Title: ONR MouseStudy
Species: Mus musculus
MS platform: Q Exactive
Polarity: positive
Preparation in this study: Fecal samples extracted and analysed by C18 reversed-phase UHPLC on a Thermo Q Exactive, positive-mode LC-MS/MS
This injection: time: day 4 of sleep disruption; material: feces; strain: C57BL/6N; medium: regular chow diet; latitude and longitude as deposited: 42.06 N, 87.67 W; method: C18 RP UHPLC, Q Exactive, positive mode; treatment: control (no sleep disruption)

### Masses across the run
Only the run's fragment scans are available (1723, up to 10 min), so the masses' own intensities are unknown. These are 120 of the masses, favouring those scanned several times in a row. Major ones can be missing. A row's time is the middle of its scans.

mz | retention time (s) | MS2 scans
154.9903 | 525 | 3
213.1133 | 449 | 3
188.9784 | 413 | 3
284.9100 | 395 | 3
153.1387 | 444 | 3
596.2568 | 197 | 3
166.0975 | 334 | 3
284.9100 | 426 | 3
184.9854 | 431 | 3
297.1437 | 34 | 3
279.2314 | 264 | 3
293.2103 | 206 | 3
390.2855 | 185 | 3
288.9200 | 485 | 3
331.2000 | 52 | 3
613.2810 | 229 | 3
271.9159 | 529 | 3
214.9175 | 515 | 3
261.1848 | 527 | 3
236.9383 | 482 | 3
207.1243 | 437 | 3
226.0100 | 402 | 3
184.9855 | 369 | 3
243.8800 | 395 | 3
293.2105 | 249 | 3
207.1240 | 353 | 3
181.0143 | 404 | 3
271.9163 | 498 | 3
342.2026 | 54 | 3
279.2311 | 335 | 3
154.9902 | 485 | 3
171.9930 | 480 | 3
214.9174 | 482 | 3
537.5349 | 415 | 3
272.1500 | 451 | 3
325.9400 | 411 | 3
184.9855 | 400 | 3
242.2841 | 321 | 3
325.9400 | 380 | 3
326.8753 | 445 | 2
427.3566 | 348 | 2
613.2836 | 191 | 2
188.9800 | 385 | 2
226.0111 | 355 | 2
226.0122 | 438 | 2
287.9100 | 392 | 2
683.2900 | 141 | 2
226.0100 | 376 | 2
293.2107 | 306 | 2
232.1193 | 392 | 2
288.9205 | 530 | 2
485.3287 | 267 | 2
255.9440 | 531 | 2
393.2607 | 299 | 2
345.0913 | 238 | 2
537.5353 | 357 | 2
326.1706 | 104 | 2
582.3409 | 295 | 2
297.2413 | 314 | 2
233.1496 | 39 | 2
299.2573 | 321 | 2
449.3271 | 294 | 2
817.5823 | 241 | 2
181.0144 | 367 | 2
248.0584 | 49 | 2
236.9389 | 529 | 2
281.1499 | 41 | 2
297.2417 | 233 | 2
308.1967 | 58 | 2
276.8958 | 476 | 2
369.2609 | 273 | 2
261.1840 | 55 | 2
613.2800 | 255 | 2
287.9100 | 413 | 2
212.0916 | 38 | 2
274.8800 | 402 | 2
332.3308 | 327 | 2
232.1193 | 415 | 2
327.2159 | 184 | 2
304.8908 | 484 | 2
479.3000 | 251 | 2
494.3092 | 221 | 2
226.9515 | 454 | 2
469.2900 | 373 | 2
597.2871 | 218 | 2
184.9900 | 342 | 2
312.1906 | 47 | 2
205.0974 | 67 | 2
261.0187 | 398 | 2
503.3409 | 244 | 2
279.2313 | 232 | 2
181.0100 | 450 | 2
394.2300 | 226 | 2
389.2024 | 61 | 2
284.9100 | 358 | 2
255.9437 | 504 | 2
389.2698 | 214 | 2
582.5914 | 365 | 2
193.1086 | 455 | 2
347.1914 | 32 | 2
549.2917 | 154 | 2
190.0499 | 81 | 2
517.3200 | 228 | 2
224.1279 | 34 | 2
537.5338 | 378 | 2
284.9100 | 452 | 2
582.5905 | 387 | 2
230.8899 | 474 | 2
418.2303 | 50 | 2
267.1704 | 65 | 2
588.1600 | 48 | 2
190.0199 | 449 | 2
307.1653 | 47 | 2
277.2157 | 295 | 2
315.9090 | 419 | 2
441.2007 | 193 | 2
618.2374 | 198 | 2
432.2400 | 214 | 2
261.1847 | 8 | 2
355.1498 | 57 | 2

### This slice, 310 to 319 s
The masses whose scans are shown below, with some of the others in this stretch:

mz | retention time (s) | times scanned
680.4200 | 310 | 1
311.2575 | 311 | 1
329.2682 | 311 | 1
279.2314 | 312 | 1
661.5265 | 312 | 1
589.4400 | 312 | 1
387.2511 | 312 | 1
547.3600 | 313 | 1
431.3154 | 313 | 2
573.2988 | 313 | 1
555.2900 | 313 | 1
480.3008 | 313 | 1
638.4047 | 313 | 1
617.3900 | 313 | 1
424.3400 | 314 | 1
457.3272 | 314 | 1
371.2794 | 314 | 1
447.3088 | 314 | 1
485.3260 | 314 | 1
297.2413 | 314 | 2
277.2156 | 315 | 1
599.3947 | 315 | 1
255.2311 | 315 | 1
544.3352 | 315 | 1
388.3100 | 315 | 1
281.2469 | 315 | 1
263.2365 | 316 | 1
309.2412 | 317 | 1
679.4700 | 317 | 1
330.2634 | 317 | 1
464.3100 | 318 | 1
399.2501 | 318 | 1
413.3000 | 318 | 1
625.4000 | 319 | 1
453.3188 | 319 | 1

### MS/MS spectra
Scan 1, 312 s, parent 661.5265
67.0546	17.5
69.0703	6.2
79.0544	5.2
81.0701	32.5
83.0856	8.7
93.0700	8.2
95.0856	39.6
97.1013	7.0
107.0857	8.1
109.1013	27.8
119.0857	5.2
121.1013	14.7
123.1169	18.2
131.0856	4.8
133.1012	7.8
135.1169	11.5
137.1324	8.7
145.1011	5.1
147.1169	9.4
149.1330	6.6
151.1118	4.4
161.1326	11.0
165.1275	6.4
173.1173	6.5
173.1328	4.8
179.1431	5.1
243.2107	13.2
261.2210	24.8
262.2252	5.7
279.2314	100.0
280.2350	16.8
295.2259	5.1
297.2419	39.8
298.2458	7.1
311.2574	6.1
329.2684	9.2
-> By mass alone: 161.1326 C12H17+, 149.1330 C11H17+, 147.1169 C11H15+, 145.1011 C11H13+, 137.1324 C10H17+, 135.1169 C10H15+, 133.1012 C10H13+, 123.1169 C9H15+, 121.1013 C9H13+, 119.0857 C9H11+, 109.1013 C8H13+, 107.0857 C8H11+, 97.1013 C7H13+, 95.0856 C7H11+, 93.0700 C7H9+, 83.0856 C6H11+, 81.0701 C6H9+, 79.0544 C6H7+, 69.0703 C5H9+, 67.0546 C5H7+. Candidate ion formulas, none certain: C37H73O9+, score 0.39; C36H74N2O6P+, score 0.14.

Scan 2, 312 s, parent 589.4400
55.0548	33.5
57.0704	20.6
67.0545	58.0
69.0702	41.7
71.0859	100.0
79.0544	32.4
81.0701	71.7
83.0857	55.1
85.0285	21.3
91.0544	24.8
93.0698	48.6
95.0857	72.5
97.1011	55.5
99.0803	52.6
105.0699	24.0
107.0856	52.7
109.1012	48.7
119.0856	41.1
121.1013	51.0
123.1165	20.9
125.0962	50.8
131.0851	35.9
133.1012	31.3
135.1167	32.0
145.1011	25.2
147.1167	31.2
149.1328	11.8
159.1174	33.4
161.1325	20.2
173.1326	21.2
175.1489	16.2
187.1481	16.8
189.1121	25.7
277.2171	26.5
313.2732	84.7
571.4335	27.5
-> By mass alone: 173.1326 C13H17+, 161.1325 C12H17+, 159.1174 C12H15+, 149.1328 C11H17+, 147.1167 C11H15+, 145.1011 C11H13+, 135.1167 C10H15+, 133.1012 C10H13+, 123.1165 C9H15+, 121.1013 C9H13+, 119.0856 C9H11+, 109.1012 C8H13+, 107.0856 C8H11+, 105.0699 C8H9+, 97.1011 C7H13+, 95.0857 C7H11+, 93.0698 C7H9+, 91.0544 C7H7+, 85.0285 C4H5O2+, 83.0857 C6H11+, 81.0701 C6H9+, 79.0544 C6H7+, 71.0859 C5H11+, 69.0702 C5H9+, 67.0545 C5H7+, 57.0704 C4H9+, 55.0548 C4H7+. Candidate ion formulas, none certain: C31H61N2O8+, score 0.11.

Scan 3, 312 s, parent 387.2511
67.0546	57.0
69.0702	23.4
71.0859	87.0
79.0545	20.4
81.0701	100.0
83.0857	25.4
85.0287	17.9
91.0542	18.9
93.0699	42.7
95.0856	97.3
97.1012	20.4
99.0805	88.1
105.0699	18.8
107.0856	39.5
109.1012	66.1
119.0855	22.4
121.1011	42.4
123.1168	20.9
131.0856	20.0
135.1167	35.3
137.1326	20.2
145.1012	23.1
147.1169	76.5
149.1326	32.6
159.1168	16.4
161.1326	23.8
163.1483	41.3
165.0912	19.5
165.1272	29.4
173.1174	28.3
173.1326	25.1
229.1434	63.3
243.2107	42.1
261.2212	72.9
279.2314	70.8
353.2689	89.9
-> Best ion formula, uncertain: C24H35O4+.
Peaks:
- 67.0546 = C5H7+
- 69.0702 = C5H9+
- 71.0859 = C5H11+
- 79.0545 = C6H7+
- 81.0701 = C6H9+
- 83.0857 = C6H11+
- 85.0287 = C4H5O2+
- 91.0542 = C7H7+
- 93.0699 = C7H9+
- 95.0856 = C7H11+
- 97.1012 = C7H13+
- 99.0805 = C6H11O+
- 105.0699 = C8H9+
- 107.0856 = C8H11+
- 109.1012 = C8H13+
- 119.0855 = C9H11+
- 121.1011 = C9H13+
- 123.1168 = C9H15+
- 131.0856 = C10H11+
- 135.1167 = C10H15+
- 137.1326 = C10H17+
- 145.1012 = C11H13+
- 147.1169 = C11H15+
- 149.1326 = C11H17+
- 159.1168 = C12H15+
- 161.1326 = C12H17+
- 163.1483 = C12H19+
- 165.0912 = C10H13O2+
- 165.1272 = C11H17O+
- 173.1174 = C9H17O3+
- 173.1326 = C13H17+
- 229.1434 = C12H21O4+ (C12H14 lost)
- 243.2107 = C18H27+ (C6H8O4 lost)
- 261.2212 = C18H29O+ (C6H6O3 lost)
- 279.2314 = C18H31O2+ (C6H4O2 lost)

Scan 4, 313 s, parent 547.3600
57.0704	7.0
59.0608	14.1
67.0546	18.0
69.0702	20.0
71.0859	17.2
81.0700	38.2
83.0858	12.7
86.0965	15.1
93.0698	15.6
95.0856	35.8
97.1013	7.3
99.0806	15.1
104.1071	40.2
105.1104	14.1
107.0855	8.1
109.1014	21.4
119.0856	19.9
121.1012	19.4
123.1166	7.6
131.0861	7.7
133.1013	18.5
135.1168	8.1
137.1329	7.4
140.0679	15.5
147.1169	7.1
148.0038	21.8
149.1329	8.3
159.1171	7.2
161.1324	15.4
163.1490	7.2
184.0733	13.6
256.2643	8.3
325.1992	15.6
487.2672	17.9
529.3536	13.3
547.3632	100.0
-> By mass alone: 163.1490 C12H19+, 161.1324 C12H17+, 159.1171 C12H15+, 149.1329 C11H17+, 147.1169 C11H15+, 137.1329 C10H17+, 135.1168 C10H15+, 133.1013 C10H13+, 131.0861 C10H11+, 123.1166 C9H15+, 121.1012 C9H13+, 119.0856 C9H11+, 109.1014 C8H13+, 107.0855 C8H11+, 104.1071 C5H14NO+, 97.1013 C7H13+, 95.0856 C7H11+, 93.0698 C7H9+, 86.0965 C5H12N+, 83.0858 C6H11+, 81.0700 C6H9+, 71.0859 C5H11+, 69.0702 C5H9+, 67.0546 C5H7+, 59.0608 C2H7N2+, 57.0704 C4H9+.

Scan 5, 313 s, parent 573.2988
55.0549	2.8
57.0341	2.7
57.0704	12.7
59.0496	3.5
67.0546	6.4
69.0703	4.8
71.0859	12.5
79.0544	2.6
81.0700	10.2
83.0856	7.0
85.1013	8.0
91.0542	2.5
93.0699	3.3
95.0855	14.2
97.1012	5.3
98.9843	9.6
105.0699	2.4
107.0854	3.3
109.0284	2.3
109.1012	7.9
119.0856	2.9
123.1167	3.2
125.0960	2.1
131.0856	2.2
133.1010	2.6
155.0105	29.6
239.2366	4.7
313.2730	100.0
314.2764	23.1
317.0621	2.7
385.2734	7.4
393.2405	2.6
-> Likely the lipid LPI 16:0 (C25H49O12P, [M+H]+).
Peaks:
- 57.0704 = C4H9+
- 67.0546 = C5H7+
- 69.0703 = C5H9+
- 71.0859 = C5H11+
- 81.0700 = C6H9+
- 83.0856 = C6H11+
- 85.1013 = C6H13+
- 95.0855 = C7H11+
- 97.1012 = C7H13+
- 98.9843 = H4O4P+
- 109.1012 = C8H13+
- 155.0105 = C3H8O5P+
- 239.2366 = C16H31O+
- 313.2730 = C19H37O3+
- 385.2734 = C18H42O6P+ (C7H8O6 lost)

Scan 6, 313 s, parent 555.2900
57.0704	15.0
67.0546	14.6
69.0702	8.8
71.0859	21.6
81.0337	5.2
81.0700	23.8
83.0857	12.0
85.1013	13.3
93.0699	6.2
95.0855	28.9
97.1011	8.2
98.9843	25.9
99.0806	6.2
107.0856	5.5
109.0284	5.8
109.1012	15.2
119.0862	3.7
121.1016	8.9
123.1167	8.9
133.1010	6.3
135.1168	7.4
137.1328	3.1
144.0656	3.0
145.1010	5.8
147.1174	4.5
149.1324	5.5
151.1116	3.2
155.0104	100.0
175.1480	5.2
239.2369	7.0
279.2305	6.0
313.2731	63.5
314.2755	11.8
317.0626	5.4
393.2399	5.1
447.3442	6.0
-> Comes out with scan 5, and together they fit one molecule, C25H49O12P, as [M+H]+ there and [M+H-H2O]+ here. Likely the lipid LPI 16:0 (C25H49O12P, [M+H-H2O]+).
Peaks:
- 57.0704 = C4H9+
- 67.0546 = C5H7+
- 69.0702 = C5H9+
- 71.0859 = C5H11+
- 81.0337 = C5H5O+
- 81.0700 = C6H9+
- 83.0857 = C6H11+
- 85.1013 = C6H13+
- 93.0699 = C7H9+
- 95.0855 = C7H11+
- 97.1011 = C7H13+
- 98.9843 = H4O4P+
- 99.0806 = C6H11O+
- 107.0856 = C8H11+
- 109.0284 = C6H5O2+
- 109.1012 = C8H13+
- 121.1016 = C9H13+
- 123.1167 = C9H15+
- 133.1010 = C10H13+
- 135.1168 = C10H15+
- 145.1010 = C11H13+
- 147.1174 = C11H15+
- 149.1324 = C11H17+
- 155.0104 = C3H8O5P+
- 175.1480 = C13H19+
- 239.2369 = C16H31O+
- 279.2305 = C18H31O2+
- 313.2731 = C19H37O3+
- 317.0626 = C9H18O10P+
- 393.2399 = C19H38O6P+ (C6H10O5 lost)

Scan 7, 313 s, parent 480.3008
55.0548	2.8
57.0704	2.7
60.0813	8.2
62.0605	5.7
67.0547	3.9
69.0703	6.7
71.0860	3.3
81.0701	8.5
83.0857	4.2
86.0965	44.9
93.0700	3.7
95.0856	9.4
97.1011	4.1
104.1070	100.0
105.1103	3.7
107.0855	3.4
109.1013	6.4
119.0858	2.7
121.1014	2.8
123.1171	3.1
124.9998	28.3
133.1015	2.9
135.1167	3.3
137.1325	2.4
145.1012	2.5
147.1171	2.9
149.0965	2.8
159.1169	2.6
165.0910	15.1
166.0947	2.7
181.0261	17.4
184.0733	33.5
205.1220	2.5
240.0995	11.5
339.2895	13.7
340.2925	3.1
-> By mass alone: 109.1013 C8H13+, 104.1070 C5H14NO+, 95.0856 C7H11+, 86.0965 C5H12N+, 81.0701 C6H9+, 69.0703 C5H9+, 62.0605 C2H8NO+, 60.0813 C3H10N+.

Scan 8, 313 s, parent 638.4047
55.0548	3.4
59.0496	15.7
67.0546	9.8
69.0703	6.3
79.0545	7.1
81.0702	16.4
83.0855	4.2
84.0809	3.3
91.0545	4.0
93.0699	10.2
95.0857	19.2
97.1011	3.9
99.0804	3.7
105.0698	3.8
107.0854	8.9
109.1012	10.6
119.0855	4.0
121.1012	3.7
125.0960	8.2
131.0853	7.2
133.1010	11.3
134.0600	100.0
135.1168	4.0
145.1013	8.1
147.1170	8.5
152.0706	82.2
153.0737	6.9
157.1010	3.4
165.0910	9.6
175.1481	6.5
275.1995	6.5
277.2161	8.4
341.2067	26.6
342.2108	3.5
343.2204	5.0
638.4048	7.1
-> [M+H]+ of C38H55NO7; a weak lead is CNc1ccccc1C(=O)OC1CC2(C)C(O)CC3(C)C(C(=O)CC4C5(C)CCC(O)C(C)(CO)C5CCC43C)C2CC1(C)C=O or something close to it. Likely class: Prenol lipids. A better scan would help confirm this.
Candidates for C38H55NO7 [M+H]+, with the chance of each:
- CNc1ccccc1C(=O)OC1CC2(C)C(O)CC3(C)C(C(=O)CC4C5(C)CCC(O)C(C)(CO)C5CCC43C)C2CC1(C)C=O 0.36
- CNc1ccccc1C(=O)OC1CC2(C)C(O)CC3(C)C4(C)CCC5C(C)(CO)C(O)CCC5(C)C4CC4OC43C2CC1(C)C=O 0.15
- none of these 0.49
Peaks:
- 59.0496 = C3H7O+
- 67.0546 = C5H7+
- 69.0703 = C5H9+
- 79.0545 = C6H7+
- 81.0702 = C6H9+
- 83.0855 = C6H11+
- 91.0545 = C7H7+
- 93.0699 = C7H9+
- 95.0857 = C7H11+
- 107.0854 = C8H11+
- 109.1012 = C8H13+
- 125.0960 = C8H13O+
- 131.0853 = C10H11+
- 133.1010 = C10H13+
- 134.0600 = C8H8NO+
- 145.1013 = C11H13+
- 147.1170 = C11H15+
- 152.0706 = C8H10NO2+
- 165.0910 = C10H13O2+
- 175.1481 = C13H19+
- 275.1995 = C18H27O2+
- 277.2161 = C18H29O2+
- 638.4048 = precursor

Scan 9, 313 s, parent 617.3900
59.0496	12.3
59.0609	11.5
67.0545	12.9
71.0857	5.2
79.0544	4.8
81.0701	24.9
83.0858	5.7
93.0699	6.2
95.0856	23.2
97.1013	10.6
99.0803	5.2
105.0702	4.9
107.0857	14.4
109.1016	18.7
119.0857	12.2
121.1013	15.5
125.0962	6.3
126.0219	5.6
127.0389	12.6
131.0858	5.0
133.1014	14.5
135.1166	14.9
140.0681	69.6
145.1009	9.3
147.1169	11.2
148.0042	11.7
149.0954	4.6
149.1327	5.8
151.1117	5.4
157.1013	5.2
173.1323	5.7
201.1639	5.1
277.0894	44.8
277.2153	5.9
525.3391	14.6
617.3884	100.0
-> Best ion formula, uncertain: C30H58NaO11+. Another ion of the same compound would help confirm this.
Peaks:
- 59.0496 = C3H7O+
- 67.0545 = C5H7+
- 71.0857 = C5H11+
- 79.0544 = C6H7+
- 81.0701 = C6H9+
- 83.0858 = C6H11+
- 93.0699 = C7H9+
- 95.0856 = C7H11+
- 97.1013 = C7H13+
- 99.0803 = C6H11O+
- 105.0702 = C8H9+
- 107.0857 = C8H11+
- 109.1016 = C8H13+
- 119.0857 = C9H11+
- 121.1013 = C9H13+
- 125.0962 = C8H13O+
- 127.0389 = C6H7O3+
- 131.0858 = C10H11+
- 133.1014 = C10H13+
- 135.1166 = C10H15+
- 145.1009 = C11H13+
- 147.1169 = C11H15+
- 149.0954 = C10H13O+
- 149.1327 = C11H17+
- 151.1117 = C10H15O+
- 157.1013 = C12H13+
- 173.1323 = C13H17+
- 201.1639 = C15H21+
- 277.0894 = C9H18NaO8+
- 617.3884 = precursor

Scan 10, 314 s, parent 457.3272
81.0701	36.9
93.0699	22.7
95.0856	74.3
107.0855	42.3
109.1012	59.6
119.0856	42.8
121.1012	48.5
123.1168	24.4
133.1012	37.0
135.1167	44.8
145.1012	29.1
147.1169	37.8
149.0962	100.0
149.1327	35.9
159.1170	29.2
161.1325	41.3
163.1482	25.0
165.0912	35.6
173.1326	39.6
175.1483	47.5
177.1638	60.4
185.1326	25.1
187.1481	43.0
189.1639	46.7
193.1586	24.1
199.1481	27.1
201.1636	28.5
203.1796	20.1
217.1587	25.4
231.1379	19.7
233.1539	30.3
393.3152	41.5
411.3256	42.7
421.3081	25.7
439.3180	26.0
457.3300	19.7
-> Best ion formula, uncertain: C29H45O4+. A better scan would help confirm this.
Peaks:
- 81.0701 = C6H9+
- 93.0699 = C7H9+
- 95.0856 = C7H11+
- 107.0855 = C8H11+
- 109.1012 = C8H13+
- 119.0856 = C9H11+
- 121.1012 = C9H13+
- 123.1168 = C9H15+
- 133.1012 = C10H13+
- 135.1167 = C10H15+
- 145.1012 = C11H13+
- 147.1169 = C11H15+
- 149.0962 = C10H13O+
- 149.1327 = C11H17+
- 159.1170 = C12H15+
- 161.1325 = C12H17+
- 163.1482 = C12H19+
- 165.0912 = C10H13O2+
- 173.1326 = C13H17+
- 175.1483 = C13H19+
- 177.1638 = C13H21+
- 185.1326 = C14H17+
- 187.1481 = C14H19+
- 189.1639 = C14H21+
- 193.1586 = C13H21O+
- 199.1481 = C15H19+
- 201.1636 = C15H21+
- 203.1796 = C15H23+
- 217.1587 = C15H21O+
- 231.1379 = C15H19O2+
- 233.1539 = C15H21O2+
- 393.3152 = C28H41O+ (CH2O2 + H2O lost)
- 411.3256 = C28H43O2+ (CH2O2 lost)
- 421.3081 = C29H41O2+ (2 H2O lost)
- 439.3180 = C29H43O3+ (H2O lost)
- 457.3300 = precursor

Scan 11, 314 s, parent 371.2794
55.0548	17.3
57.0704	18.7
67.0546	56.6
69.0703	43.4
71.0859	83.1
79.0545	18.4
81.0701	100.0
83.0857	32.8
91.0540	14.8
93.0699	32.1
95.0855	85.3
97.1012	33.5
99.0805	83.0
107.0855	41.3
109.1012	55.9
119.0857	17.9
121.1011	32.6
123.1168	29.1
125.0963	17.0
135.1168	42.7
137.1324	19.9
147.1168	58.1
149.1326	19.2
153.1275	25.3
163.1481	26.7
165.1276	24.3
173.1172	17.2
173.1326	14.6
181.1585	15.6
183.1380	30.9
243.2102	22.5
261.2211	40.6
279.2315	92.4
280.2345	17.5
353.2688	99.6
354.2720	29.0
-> C21H39O5+; most likely C21H38O5 as [M+H]+. No structure assigned.
Peaks:
- 55.0548 = C4H7+
- 57.0704 = C4H9+
- 67.0546 = C5H7+
- 69.0703 = C5H9+
- 71.0859 = C5H11+
- 79.0545 = C6H7+
- 81.0701 = C6H9+
- 83.0857 = C6H11+
- 91.0540 = C7H7+
- 93.0699 = C7H9+
- 95.0855 = C7H11+
- 97.1012 = C7H13+
- 99.0805 = C6H11O+
- 107.0855 = C8H11+
- 109.1012 = C8H13+
- 119.0857 = C9H11+
- 121.1011 = C9H13+
- 123.1168 = C9H15+
- 125.0963 = C8H13O+
- 135.1168 = C10H15+
- 137.1324 = C10H17+
- 147.1168 = C11H15+
- 149.1326 = C11H17+
- 153.1275 = C10H17O+
- 163.1481 = C12H19+
- 165.1276 = C11H17O+
- 173.1172 = C9H17O3+ (C12H22O2 lost)
- 173.1326 = C13H17+
- 181.1585 = C12H21O+ (C9H18O4 lost)
- 183.1380 = C11H19O2+ (C10H20O3 lost)
- 243.2102 = C18H27+
- 261.2211 = C18H29O+
- 279.2315 = C18H31O2+ (C3H8O3 lost)
- 353.2688 = C21H37O4+ (H2O lost)

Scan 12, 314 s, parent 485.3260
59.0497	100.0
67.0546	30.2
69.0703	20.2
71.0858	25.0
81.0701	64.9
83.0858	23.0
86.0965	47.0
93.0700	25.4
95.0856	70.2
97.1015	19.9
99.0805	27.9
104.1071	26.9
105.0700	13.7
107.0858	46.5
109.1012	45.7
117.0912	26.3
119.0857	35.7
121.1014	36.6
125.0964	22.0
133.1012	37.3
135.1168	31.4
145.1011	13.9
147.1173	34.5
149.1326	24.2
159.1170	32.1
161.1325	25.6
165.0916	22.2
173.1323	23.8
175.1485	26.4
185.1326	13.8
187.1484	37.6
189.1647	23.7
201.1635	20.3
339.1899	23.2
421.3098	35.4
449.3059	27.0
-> Precursor loses 2 H2O to 449.3059, CH2O2 + H2O to 421.3098. By mass alone: 173.1323 C13H17+, 161.1325 C12H17+, 159.1170 C12H15+, 149.1326 C11H17+, 147.1173 C11H15+, 145.1011 C11H13+, 135.1168 C10H15+, 133.1012 C10H13+, 121.1014 C9H13+, 119.0857 C9H11+, 109.1012 C8H13+, 107.0858 C8H11+, 105.0700 C8H9+, 104.1071 C5H14NO+, 97.1015 C7H13+, 95.0856 C7H11+, 93.0700 C7H9+, 86.0965 C5H12N+, 83.0858 C6H11+, 81.0701 C6H9+, 71.0858 C5H11+, 69.0703 C5H9+, 67.0546 C5H7+, 59.0497 C3H7O+.

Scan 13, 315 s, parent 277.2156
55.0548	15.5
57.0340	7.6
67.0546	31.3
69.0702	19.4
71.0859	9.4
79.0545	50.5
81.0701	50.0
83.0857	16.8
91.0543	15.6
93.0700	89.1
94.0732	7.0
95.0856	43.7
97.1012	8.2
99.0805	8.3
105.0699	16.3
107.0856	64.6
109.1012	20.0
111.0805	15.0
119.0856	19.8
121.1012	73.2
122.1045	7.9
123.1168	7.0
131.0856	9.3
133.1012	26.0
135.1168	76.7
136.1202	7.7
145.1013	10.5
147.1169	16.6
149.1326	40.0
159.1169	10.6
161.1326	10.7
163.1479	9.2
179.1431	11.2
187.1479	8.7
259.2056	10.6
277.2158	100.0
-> Best ion formula, uncertain: C16H30NaO2+. Another ion of the same compound would help confirm this.
Peaks:
- 55.0548 = C4H7+
- 57.0340 = C3H5O+
- 67.0546 = C5H7+
- 69.0702 = C5H9+
- 71.0859 = C5H11+
- 79.0545 = C6H7+
- 81.0701 = C6H9+ (C10H21NaO2 lost)
- 83.0857 = C6H11+ (C10H19NaO2 lost)
- 91.0543 = C7H7+
- 93.0700 = C7H9+
- 95.0856 = C7H11+ (C9H19NaO2 lost)
- 97.1012 = C7H13+ (C9H17NaO2 lost)
- 99.0805 = C6H11O+ (C10H19NaO lost)
- 105.0699 = C8H9+
- 107.0856 = C8H11+
- 109.1012 = C8H13+ (C8H17NaO2 lost)
- 111.0805 = C7H11O+ (C9H19NaO lost)
- 119.0856 = C9H11+
- 121.1012 = C9H13+
- 123.1168 = C9H15+ (C7H15NaO2 lost)
- 133.1012 = C10H13+
- 135.1168 = C10H15+
- 147.1169 = C11H15+
- 149.1326 = C11H17+
- 163.1479 = C12H19+
- 179.1431 = C12H19O+
- 277.2158 = precursor

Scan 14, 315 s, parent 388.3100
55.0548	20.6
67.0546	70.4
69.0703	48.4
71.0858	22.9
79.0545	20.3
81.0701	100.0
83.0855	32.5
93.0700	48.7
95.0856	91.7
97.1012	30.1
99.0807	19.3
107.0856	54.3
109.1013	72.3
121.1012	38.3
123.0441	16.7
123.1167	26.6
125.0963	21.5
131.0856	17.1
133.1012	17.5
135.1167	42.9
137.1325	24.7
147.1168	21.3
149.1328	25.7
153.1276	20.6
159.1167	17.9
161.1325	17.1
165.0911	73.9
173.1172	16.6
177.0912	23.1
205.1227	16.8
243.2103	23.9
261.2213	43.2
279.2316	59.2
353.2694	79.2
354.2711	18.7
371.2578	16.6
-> By mass alone: 161.1325 C12H17+, 159.1167 C12H15+, 149.1328 C11H17+, 147.1168 C11H15+, 137.1325 C10H17+, 135.1167 C10H15+, 133.1012 C10H13+, 131.0856 C10H11+, 123.1167 C9H15+, 121.1012 C9H13+, 109.1013 C8H13+, 107.0856 C8H11+, 97.1012 C7H13+, 95.0856 C7H11+, 93.0700 C7H9+, 83.0855 C6H11+, 81.0701 C6H9+, 79.0545 C6H7+, 71.0858 C5H11+, 69.0703 C5H9+, 67.0546 C5H7+, 55.0548 C4H7+.

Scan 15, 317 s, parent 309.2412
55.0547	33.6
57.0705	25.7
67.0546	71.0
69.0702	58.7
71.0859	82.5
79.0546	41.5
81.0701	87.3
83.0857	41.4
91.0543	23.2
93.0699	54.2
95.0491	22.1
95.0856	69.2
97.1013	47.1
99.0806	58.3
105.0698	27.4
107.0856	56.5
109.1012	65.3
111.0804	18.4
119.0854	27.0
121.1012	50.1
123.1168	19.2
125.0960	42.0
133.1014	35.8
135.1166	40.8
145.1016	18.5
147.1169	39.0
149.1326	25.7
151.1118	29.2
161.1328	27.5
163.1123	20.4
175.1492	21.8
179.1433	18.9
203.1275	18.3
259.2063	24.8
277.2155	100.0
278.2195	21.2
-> Tentatively the lipid FA 18:3;O methyl ester (C19H32O3, [M+H]+).
Peaks:
- 55.0547 = C4H7+
- 57.0705 = C4H9+
- 67.0546 = C5H7+
- 69.0702 = C5H9+
- 71.0859 = C5H11+
- 79.0546 = C6H7+
- 81.0701 = C6H9+
- 83.0857 = C6H11+
- 91.0543 = C7H7+
- 93.0699 = C7H9+
- 95.0491 = C6H7O+
- 95.0856 = C7H11+
- 97.1013 = C7H13+
- 99.0806 = C6H11O+
- 105.0698 = C8H9+
- 107.0856 = C8H11+
- 109.1012 = C8H13+
- 111.0804 = C7H11O+ (C12H22O2 lost)
- 119.0854 = C9H11+ (C10H22O3 lost)
- 121.1012 = C9H13+ (C10H20O3 lost)
- 123.1168 = C9H15+ (C10H18O3 lost)
- 125.0960 = C8H13O+ (C11H20O2 lost)
- 133.1014 = C10H13+ (C9H20O3 lost)
- 135.1166 = C10H15+ (C9H18O3 lost)
- 145.1016 = C11H13+
- 147.1169 = C11H15+ (C8H18O3 lost)
- 149.1326 = C11H17+ (C8H16O3 lost)
- 151.1118 = C10H15O+ (C9H18O2 lost)
- 161.1328 = C12H17+ (C7H16O3 lost)
- 163.1123 = C11H15O+ (C8H18O2 lost)
- 175.1492 = C13H19+ (C6H14O3 lost)
- 179.1433 = C12H19O+ (C7H14O2 lost)
- 259.2063 = C18H27O+
- 277.2155 = C18H29O2+ (CH4O lost)

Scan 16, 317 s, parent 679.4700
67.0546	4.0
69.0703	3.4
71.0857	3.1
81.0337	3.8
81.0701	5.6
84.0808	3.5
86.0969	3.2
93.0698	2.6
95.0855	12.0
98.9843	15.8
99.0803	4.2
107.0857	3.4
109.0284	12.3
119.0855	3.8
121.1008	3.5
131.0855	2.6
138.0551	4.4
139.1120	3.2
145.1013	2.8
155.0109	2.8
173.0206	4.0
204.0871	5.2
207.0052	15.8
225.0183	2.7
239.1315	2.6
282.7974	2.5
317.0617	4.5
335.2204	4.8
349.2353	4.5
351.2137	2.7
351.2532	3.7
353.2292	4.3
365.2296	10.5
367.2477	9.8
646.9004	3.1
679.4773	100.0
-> By mass alone: 145.1013 C11H13+, 131.0855 C10H11+, 121.1008 C9H13+, 119.0855 C9H11+, 107.0857 C8H11+, 95.0855 C7H11+, 93.0698 C7H9+, 86.0969 C5H12N+, 84.0808 C5H10N+, 81.0701 C6H9+, 71.0857 C5H11+, 69.0703 C5H9+, 67.0546 C5H7+.

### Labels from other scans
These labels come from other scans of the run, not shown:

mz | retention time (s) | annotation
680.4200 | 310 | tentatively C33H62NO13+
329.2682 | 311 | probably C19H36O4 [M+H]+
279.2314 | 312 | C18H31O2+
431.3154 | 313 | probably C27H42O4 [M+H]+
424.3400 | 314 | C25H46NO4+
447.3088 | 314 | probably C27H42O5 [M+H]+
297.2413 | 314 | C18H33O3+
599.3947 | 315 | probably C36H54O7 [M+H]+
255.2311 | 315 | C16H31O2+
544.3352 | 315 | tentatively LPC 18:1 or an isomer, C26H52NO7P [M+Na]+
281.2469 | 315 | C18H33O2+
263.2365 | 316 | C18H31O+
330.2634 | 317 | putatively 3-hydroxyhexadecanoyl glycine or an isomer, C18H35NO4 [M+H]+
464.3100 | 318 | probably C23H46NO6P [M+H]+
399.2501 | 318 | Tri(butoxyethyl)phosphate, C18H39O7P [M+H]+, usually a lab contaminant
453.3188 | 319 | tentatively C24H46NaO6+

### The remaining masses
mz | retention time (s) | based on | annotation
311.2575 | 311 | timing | probably [M+H-H2O]+ of the molecule that gives 329.2682 (C19H36O4)
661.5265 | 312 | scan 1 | no label
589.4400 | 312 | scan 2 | no label
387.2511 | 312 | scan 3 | tentatively C24H35O4+
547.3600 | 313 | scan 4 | no label
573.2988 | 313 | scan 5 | likely LPI 16:0, C25H49O12P [M+H]+
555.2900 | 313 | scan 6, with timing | probably [M+H-H2O]+ of the molecule that gives 573.2988 (likely LPI 16:0)
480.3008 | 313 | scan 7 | no label
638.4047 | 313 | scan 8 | tentatively CNc1ccccc1C(=O)OC1CC2(C)C(O)CC3(C)C(C(=O)CC4C5(C)CCC(O)C(C)(CO)C5CCC43C)C2CC1(C)C=O or an isomer, C38H55NO7 [M+H]+
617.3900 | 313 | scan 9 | tentatively C30H58NaO11+
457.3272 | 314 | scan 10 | tentatively C29H45O4+
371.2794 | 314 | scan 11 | probably C21H38O5 [M+H]+
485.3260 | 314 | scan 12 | no label
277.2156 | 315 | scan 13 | tentatively C16H30NaO2+
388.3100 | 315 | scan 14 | no label
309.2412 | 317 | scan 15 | tentatively FA 18:3;O methyl ester, C19H32O3 [M+H]+
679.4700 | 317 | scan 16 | no label
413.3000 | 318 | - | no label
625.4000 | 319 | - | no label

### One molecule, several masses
- At 311 s, 2 masses probably come from one molecule, C19H36O4: 329.2682 [M+H]+ and 311.2575 [M+H-H2O]+.
- At 313 s, 2 masses probably come from one molecule, likely LPI 16:0 (C25H49O12P): 573.2988 [M+H]+ and 555.2900 [M+H-H2O]+.